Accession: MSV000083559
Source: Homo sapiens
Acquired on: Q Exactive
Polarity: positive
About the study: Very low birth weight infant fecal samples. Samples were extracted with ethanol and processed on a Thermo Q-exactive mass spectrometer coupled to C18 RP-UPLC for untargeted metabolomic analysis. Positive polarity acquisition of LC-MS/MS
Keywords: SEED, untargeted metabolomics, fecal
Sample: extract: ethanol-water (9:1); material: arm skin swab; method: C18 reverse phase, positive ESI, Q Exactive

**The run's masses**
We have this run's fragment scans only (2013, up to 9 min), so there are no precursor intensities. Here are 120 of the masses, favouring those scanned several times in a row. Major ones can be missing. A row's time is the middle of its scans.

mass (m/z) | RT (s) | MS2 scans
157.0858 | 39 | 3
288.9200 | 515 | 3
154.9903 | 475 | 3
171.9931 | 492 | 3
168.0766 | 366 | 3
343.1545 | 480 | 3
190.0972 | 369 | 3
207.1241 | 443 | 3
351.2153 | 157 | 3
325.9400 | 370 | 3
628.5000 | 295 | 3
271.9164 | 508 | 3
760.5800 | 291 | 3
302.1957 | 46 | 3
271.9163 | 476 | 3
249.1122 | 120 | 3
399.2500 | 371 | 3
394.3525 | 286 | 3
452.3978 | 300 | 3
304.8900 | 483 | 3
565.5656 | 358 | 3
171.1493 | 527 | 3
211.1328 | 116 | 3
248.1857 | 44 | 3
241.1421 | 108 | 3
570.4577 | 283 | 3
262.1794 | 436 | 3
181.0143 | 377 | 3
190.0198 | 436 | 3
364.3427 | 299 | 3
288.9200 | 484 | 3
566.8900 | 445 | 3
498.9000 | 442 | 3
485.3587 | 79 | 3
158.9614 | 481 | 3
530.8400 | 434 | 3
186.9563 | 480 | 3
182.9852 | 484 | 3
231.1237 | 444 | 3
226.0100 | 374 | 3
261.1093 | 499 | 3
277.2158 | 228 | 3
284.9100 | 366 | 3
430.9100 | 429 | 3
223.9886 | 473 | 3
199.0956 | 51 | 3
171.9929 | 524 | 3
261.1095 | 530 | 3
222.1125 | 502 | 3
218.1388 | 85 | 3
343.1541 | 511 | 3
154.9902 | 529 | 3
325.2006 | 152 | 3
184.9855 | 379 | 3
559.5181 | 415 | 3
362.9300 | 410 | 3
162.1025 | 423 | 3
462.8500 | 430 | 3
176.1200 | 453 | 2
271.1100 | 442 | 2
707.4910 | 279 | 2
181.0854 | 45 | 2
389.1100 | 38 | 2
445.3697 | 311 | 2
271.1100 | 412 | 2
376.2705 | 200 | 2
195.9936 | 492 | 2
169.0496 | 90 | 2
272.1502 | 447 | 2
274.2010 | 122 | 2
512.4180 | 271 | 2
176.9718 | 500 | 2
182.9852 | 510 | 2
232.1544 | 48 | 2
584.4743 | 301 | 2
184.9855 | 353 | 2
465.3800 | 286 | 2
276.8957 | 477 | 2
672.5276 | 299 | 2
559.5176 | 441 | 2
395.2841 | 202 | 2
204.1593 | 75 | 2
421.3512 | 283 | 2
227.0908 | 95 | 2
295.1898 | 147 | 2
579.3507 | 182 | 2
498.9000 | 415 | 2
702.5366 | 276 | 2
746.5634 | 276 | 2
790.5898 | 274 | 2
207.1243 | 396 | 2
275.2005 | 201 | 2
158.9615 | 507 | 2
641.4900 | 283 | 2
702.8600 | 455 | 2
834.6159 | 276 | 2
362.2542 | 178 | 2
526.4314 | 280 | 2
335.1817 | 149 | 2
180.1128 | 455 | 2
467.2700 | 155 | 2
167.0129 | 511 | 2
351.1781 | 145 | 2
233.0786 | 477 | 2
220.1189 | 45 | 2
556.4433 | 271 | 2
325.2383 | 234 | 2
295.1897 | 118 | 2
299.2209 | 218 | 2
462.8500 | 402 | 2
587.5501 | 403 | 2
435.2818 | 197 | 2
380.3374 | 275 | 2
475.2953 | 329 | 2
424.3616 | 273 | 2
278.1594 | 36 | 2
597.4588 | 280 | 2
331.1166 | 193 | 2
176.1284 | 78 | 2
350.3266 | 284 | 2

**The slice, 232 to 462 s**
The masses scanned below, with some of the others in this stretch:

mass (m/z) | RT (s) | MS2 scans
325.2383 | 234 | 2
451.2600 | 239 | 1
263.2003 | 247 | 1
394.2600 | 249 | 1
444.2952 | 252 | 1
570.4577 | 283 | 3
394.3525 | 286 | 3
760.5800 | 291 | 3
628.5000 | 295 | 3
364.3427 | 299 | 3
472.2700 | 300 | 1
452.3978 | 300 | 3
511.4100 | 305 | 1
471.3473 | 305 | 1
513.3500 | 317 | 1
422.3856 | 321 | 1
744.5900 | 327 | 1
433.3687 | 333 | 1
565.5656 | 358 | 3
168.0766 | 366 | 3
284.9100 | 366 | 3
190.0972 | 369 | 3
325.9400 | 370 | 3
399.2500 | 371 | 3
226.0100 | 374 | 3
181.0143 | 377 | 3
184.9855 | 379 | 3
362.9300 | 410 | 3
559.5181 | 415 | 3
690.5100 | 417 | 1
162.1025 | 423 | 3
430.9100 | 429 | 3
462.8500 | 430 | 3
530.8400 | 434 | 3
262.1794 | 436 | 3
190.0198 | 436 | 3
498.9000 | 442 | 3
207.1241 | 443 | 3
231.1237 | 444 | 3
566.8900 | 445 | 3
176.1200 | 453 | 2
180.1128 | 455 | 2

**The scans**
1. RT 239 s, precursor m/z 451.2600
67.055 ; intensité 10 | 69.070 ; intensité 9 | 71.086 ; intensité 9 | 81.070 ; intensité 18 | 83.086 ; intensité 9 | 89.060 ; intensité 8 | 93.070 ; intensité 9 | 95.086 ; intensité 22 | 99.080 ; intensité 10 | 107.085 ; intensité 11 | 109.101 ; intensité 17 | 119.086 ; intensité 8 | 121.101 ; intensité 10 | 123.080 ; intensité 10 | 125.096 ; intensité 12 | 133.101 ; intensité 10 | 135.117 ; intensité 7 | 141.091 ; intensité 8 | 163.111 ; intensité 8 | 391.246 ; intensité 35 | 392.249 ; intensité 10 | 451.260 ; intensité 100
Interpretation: Candidate ion formulas, none certain: C25H40O5P+ 0.17. Low-mass fragments fit 135.117 C10H15+, 133.101 C10H13+, 119.086 C9H11+, 109.101 C8H13+, 107.085 C8H11+, 95.086 C7H11+, 93.070 C7H9+, 89.060 C4H9O2+, 83.086 C6H11+, 81.070 C6H9+, 71.086 C5H11+, 69.070 C5H9+, 67.055 C5H7+.

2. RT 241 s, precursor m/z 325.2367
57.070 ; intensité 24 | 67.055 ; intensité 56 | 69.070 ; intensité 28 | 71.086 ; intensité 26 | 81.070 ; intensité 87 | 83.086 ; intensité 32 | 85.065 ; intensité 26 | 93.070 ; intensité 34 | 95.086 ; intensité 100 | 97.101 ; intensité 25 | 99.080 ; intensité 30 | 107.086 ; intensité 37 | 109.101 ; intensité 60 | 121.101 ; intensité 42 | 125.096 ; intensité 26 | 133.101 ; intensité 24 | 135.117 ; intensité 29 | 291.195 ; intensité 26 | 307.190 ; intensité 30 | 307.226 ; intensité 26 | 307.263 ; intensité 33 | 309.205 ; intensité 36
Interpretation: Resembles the [M+H-H2O]+ spectrum of FA 18:2;O (m/z 279.2319); the precursor differs by +CH2O2. Ion formula C19H33O4+. Treat the relationship as a lead only.
Peak formulas, by exact mass: 307.226 C19H31O3+ (H2O lost); 135.117 C10H15+; 133.101 C10H13+; 109.101 C8H13+; 107.086 C8H11+; 99.080 C6H11O+; 97.101 C7H13+; 95.086 C7H11+; 93.070 C7H9+; 85.065 C5H9O+; 83.086 C6H11+; 81.070 C6H9+; 71.086 C5H11+; 69.070 C5H9+; 67.055 C5H7+; 57.070 C4H9+

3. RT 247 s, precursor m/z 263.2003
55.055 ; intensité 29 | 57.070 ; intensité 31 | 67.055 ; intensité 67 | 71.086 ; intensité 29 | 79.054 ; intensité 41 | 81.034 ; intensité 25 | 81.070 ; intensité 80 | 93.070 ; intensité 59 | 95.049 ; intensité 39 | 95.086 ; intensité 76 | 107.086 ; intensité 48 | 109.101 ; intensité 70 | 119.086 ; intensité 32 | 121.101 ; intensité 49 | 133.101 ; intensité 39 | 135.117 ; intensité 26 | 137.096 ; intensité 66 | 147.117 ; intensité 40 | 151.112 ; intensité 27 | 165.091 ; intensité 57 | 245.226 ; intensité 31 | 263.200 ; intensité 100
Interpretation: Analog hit: b-Caryophyllene oxide | C=C1CCC2OC2(C)CCC2C1CC2(C)C | [M+H]+ | delta +42.0106 | +C2H2O. Likely C17H26O2, observed as [M+H]+. Treat the relationship as a lead only.
Peak formulas, by exact mass: 263.200 precursor; 165.091 C10H13O2+ (C7H14 lost); 151.112 C10H15O+; 147.117 C11H15+; 137.096 C9H13O+; 135.117 C10H15+; 133.101 C10H13+; 119.086 C9H11+; 109.101 C8H13+; 107.086 C8H11+; 95.086 C7H11+; 95.049 C6H7O+; 93.070 C7H9+; 81.070 C6H9+; 79.054 C6H7+; 67.055 C5H7+; 57.070 C4H9+; 55.055 C4H7+

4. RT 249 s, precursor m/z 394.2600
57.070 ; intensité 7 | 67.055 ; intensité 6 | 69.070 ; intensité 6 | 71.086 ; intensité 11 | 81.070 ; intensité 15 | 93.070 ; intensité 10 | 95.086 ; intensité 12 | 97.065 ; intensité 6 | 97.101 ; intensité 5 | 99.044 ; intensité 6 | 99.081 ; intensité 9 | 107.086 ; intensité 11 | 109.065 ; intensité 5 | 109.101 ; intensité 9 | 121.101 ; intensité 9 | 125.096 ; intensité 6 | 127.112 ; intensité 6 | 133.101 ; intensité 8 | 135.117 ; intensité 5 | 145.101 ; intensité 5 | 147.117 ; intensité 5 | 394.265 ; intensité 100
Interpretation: Ion formula probably C22H36NO5+. (p = 0.63).
Peak formulas, by exact mass: 147.117 C11H15+; 145.101 C11H13+; 135.117 C10H15+; 133.101 C10H13+; 127.112 C8H15O+; 109.101 C8H13+; 109.065 C7H9O+; 107.086 C8H11+; 99.081 C6H11O+; 99.044 C5H7O2+; 97.101 C7H13+; 97.065 C6H9O+; 95.086 C7H11+; 93.070 C7H9+; 81.070 C6H9+; 71.086 C5H11+; 69.070 C5H9+; 67.055 C5H7+; 57.070 C4H9+

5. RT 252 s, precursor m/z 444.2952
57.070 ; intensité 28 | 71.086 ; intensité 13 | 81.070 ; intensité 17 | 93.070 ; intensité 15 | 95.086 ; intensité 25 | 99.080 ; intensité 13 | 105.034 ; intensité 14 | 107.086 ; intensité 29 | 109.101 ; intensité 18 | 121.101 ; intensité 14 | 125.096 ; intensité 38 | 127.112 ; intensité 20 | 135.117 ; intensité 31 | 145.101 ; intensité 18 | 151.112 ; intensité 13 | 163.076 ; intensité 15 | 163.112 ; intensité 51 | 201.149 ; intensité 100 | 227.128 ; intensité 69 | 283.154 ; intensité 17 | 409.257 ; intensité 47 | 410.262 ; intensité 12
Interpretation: Ion C23H42NO7+, likely [M+NH4]+ of C23H38O7; structure open. (p = 0.97).
Peak formulas, by exact mass: 409.257 C23H37O6+ (H2O + NH3 lost); 283.154 C15H23O5+; 227.128 C12H19O4+; 201.149 C11H21O3+; 163.112 C11H15O+; 163.076 C10H11O2+; 151.112 C10H15O+; 145.101 C11H13+; 135.117 C10H15+; 127.112 C8H15O+; 109.101 C8H13+; 107.086 C8H11+; 105.034 C7H5O+; 99.080 C6H11O+; 95.086 C7H11+; 93.070 C7H9+; 81.070 C6H9+; 71.086 C5H11+; 57.070 C4H9+

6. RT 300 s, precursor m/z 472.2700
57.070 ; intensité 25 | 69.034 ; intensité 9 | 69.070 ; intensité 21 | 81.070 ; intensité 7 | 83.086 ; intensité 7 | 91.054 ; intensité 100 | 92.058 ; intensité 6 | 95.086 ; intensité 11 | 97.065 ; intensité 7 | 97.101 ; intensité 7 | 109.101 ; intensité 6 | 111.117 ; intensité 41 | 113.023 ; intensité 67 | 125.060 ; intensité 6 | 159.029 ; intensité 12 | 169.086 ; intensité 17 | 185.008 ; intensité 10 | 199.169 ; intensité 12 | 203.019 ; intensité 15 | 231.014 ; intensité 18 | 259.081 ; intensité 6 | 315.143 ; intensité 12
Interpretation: Ion C27H38NO6+, likely [M+NH4]+ of C27H34O6; structure open. (p = 0.75).
Peak formulas, by exact mass: 199.169 C12H23O2+; 185.008 C7H5O6+; 169.086 C9H13O3+; 159.029 C6H7O5+; 125.060 C7H9O2+; 113.023 C5H5O3+; 111.117 C8H15+; 109.101 C8H13+; 97.101 C7H13+; 97.065 C6H9O+; 95.086 C7H11+; 91.054 C7H7+; 83.086 C6H11+; 81.070 C6H9+; 69.070 C5H9+; 69.034 C4H5O+; 57.070 C4H9+
Chance of each structure for C27H34O6 [M+NH4]+: 43% CC(C)C(=O)OCC(C)(C)C(OC(=O)c1ccccc1C(=O)OCc1ccccc1)C(C)C; 5% CC(C)C(=O)OCC(C)(C)C(OC(=O)c1ccc(C(=O)OCc2ccccc2)cc1)C(C)C; 52% not listed

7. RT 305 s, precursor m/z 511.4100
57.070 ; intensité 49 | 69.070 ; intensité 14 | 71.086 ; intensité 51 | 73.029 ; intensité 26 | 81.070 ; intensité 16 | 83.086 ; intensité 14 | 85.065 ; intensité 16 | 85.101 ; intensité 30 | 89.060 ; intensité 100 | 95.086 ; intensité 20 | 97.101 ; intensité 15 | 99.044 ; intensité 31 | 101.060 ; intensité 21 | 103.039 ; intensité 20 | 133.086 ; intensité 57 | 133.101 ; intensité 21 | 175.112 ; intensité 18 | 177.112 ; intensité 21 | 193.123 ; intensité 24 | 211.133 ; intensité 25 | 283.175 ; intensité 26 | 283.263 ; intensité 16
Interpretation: Ion formula probably C29H55N2O5+. (p = 0.51).
Peak formulas, by exact mass: 283.263 C18H35O2+; 211.133 C12H19O3+; 193.123 C12H17O2+; 175.112 C12H15O+; 133.101 C10H13+; 103.039 C4H7O3+; 101.060 C5H9O2+; 99.044 C5H7O2+; 97.101 C7H13+; 95.086 C7H11+; 85.101 C6H13+; 85.065 C5H9O+; 83.086 C6H11+; 81.070 C6H9+; 73.029 C3H5O2+; 71.086 C5H11+; 69.070 C5H9+; 57.070 C4H9+

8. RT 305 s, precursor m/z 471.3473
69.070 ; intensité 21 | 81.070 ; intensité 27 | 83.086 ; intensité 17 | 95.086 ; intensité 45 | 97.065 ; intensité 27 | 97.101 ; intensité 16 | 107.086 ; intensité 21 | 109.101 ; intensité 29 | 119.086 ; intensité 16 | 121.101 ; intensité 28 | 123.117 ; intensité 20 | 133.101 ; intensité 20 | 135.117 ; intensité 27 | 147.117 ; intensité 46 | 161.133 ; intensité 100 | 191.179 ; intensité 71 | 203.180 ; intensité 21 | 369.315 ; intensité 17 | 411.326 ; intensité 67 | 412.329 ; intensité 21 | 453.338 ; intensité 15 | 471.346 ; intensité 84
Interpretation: Ion C30H47O4+, likely [M+H]+ of C30H46O4; structure open. (p = 0.86).
Peak formulas, by exact mass: 471.346 precursor; 453.338 C30H45O3+ (H2O lost); 411.326 C28H43O2+ (C2H4O2 lost); 369.315 C26H41O+; 203.180 C15H23+; 191.179 C14H23+; 161.133 C12H17+; 147.117 C11H15+; 135.117 C10H15+; 133.101 C10H13+; 123.117 C9H15+; 119.086 C9H11+; 109.101 C8H13+; 107.086 C8H11+; 97.101 C7H13+; 97.065 C6H9O+; 95.086 C7H11+; 83.086 C6H11+; 81.070 C6H9+; 69.070 C5H9+

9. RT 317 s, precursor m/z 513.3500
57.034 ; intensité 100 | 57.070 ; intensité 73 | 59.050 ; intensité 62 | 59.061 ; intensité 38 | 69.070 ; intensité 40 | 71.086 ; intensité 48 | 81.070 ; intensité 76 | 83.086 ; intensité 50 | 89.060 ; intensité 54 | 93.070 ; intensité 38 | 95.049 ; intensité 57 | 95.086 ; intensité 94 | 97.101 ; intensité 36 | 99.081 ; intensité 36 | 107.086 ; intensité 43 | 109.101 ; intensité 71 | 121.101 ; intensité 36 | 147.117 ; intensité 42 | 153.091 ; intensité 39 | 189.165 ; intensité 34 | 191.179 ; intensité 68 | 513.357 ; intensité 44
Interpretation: Low-mass fragments fit 147.117 C11H15+, 109.101 C8H13+, 107.086 C8H11+, 97.101 C7H13+, 95.086 C7H11+, 93.070 C7H9+, 89.060 C4H9O2+, 83.086 C6H11+, 81.070 C6H9+, 71.086 C5H11+, 69.070 C5H9+, 59.061 C2H7N2+, 59.050 C3H7O+, 57.070 C4H9+, 57.034 C3H5O+.

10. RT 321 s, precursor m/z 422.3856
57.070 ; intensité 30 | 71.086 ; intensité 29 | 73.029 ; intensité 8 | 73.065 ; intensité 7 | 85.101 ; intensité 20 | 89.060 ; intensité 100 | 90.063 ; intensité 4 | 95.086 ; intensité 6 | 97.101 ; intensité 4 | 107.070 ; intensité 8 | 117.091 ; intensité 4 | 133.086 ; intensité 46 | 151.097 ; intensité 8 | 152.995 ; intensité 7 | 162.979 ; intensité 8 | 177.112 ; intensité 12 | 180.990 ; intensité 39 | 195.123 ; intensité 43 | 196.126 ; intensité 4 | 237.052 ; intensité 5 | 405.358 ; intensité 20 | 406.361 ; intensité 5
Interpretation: Ion C23H52NO5+, likely [M+NH4]+ of C23H48O5; structure open. (p = 0.96).
Peak formulas, by exact mass: 405.358 C23H49O5+ (NH3 lost); 195.123 C8H19O5+; 151.097 C6H15O4+; 117.091 C6H13O2+; 107.070 C4H11O3+; 97.101 C7H13+; 95.086 C7H11+; 85.101 C6H13+; 73.065 C4H9O+; 73.029 C3H5O2+; 71.086 C5H11+; 57.070 C4H9+
Chance of each structure for C23H48O5 [M+NH4]+: 52% 2-[2-[2-(2-pentadecoxyethoxy)ethoxy]ethoxy]ethanol, CCCCCCCCCCCCCCCOCCOCCOCCOCCO; 48% not listed

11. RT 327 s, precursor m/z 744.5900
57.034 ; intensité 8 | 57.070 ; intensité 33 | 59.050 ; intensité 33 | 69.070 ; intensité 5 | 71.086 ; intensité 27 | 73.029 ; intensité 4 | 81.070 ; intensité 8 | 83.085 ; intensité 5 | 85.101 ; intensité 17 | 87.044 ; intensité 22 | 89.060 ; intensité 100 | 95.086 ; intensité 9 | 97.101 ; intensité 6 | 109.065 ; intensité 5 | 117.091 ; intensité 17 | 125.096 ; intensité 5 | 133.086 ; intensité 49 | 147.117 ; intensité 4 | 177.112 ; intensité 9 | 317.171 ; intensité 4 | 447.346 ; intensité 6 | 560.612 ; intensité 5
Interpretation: Ion C38H82NO12+, likely [M+NH4]+ of C38H78O12; structure open. (p = 0.94). Likely class: Organooxygen compounds.
Peak formulas, by exact mass: 177.112 C8H17O4+; 147.117 C11H15+; 133.086 C6H13O3+; 117.091 C6H13O2+; 109.065 C7H9O+; 97.101 C7H13+; 95.086 C7H11+; 89.060 C4H9O2+; 87.044 C4H7O2+; 85.101 C6H13+; 83.085 C6H11+; 81.070 C6H9+; 73.029 C3H5O2+; 71.086 C5H11+; 69.070 C5H9+; 59.050 C3H7O+; 57.070 C4H9+; 57.034 C3H5O+
Chance of each structure for C38H78O12 [M+NH4]+: 44% CCCCCCCCCCCCCCCCOCCOCCOCCOCCOCCOCCOCCOCCOCCOCCOCCO; 56% not listed

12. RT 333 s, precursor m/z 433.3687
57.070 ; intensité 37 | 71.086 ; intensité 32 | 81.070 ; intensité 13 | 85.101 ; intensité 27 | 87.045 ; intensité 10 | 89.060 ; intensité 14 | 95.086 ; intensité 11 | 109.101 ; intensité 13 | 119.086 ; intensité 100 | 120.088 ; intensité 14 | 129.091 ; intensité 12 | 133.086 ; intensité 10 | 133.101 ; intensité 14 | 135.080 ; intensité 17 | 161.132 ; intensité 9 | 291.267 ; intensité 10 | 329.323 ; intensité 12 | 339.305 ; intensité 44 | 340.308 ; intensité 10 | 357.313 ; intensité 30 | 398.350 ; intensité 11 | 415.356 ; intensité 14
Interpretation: Ion formula probably C28H49O3+. (p = 0.82).
Peak formulas, by exact mass: 415.356 C28H47O2+ (H2O lost); 357.313 C25H41O+ (C3H8O2 lost); 339.305 C25H39+; 329.323 C24H41+; 291.267 C20H35O+; 161.132 C12H17+; 135.080 C9H11O+; 133.101 C10H13+; 129.091 C7H13O2+; 119.086 C9H11+; 109.101 C8H13+; 95.086 C7H11+; 87.045 C4H7O2+; 85.101 C6H13+; 81.070 C6H9+; 71.086 C5H11+; 57.070 C4H9+

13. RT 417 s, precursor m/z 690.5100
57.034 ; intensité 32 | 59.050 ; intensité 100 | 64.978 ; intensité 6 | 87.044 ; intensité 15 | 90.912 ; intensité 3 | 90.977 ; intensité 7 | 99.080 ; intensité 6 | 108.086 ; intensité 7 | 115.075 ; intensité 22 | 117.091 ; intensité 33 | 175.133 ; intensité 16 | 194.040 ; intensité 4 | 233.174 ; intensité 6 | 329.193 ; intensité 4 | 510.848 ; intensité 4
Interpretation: Low-mass fragments fit 87.044 C4H7O2+, 59.050 C3H7O+, 57.034 C3H5O+.

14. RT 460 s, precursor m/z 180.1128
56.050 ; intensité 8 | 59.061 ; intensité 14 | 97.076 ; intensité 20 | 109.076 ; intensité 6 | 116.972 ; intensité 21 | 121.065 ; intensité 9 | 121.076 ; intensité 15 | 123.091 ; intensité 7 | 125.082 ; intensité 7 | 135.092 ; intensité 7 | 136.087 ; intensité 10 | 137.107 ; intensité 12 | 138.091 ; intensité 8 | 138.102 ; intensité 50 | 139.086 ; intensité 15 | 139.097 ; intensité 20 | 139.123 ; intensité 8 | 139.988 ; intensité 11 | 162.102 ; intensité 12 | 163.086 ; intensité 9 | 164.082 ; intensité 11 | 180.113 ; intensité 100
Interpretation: Ion formula C9H14N3O+; adduct and structure open. (p = 0.99).
Peak formulas, by exact mass: 180.113 precursor; 164.082 C8H10N3O+ (CH4 lost); 163.086 C9H11N2O+ (NH3 lost); 162.102 C9H12N3+ (H2O lost); 139.086 C7H11N2O+ (C2H3N lost); 138.102 C7H12N3+ (C2H2O lost); 138.091 C8H12NO+ (CH2N2 lost); 137.107 C8H13N2+ (HNCO lost); 136.087 C7H10N3+ (C2H4O lost); 135.092 C8H11N2+ (CH3NO lost); 121.076 C7H9N2+ (C2H5NO lost); 121.065 C8H9O+ (CH5N3 lost); 109.076 C6H9N2+ (C3H5NO lost); 97.076 C5H9N2+ (C4H5NO lost); 59.061 C2H7N2+; 56.050 C3H6N+

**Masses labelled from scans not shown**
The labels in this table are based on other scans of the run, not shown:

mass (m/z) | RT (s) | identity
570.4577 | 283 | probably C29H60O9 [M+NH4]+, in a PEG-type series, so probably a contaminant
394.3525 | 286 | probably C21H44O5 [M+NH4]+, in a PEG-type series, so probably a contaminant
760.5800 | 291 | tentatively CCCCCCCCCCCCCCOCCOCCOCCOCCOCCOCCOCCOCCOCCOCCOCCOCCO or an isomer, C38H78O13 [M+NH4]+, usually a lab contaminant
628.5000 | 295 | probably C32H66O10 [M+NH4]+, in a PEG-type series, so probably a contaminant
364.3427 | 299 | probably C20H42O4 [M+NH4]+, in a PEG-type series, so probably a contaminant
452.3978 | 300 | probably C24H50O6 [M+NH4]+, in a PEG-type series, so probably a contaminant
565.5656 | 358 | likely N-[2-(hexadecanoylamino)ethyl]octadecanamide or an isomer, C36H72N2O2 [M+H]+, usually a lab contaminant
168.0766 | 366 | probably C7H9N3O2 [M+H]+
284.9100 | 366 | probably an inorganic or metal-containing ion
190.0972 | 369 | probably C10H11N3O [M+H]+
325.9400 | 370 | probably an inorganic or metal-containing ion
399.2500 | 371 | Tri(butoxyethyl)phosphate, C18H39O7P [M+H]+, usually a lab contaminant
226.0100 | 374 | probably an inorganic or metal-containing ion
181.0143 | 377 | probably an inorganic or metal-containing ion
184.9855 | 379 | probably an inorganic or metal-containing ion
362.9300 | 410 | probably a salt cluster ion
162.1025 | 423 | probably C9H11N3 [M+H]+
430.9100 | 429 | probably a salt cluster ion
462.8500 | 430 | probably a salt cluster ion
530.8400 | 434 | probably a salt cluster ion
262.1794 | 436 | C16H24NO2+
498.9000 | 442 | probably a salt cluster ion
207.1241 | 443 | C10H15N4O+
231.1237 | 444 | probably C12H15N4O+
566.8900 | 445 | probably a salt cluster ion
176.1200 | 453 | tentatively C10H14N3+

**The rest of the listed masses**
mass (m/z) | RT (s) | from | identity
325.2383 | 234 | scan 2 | C19H33O4+
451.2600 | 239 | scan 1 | unassigned
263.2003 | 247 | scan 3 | probably C17H26O2 [M+H]+
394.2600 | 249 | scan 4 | tentatively C22H36NO5+
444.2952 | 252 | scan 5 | probably C23H38O7 [M+NH4]+
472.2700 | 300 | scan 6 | probably C27H34O6 [M+NH4]+
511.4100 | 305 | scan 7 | tentatively C29H55N2O5+
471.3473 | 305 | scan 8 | probably C30H46O4 [M+H]+
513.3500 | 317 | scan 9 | unassigned
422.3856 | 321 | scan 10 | probably C23H48O5 [M+NH4]+
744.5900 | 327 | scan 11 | probably C38H78O12 [M+NH4]+
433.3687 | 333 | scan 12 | tentatively C28H49O3+
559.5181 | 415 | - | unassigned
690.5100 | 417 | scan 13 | unassigned
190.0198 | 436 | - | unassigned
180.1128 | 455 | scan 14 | C9H14N3O+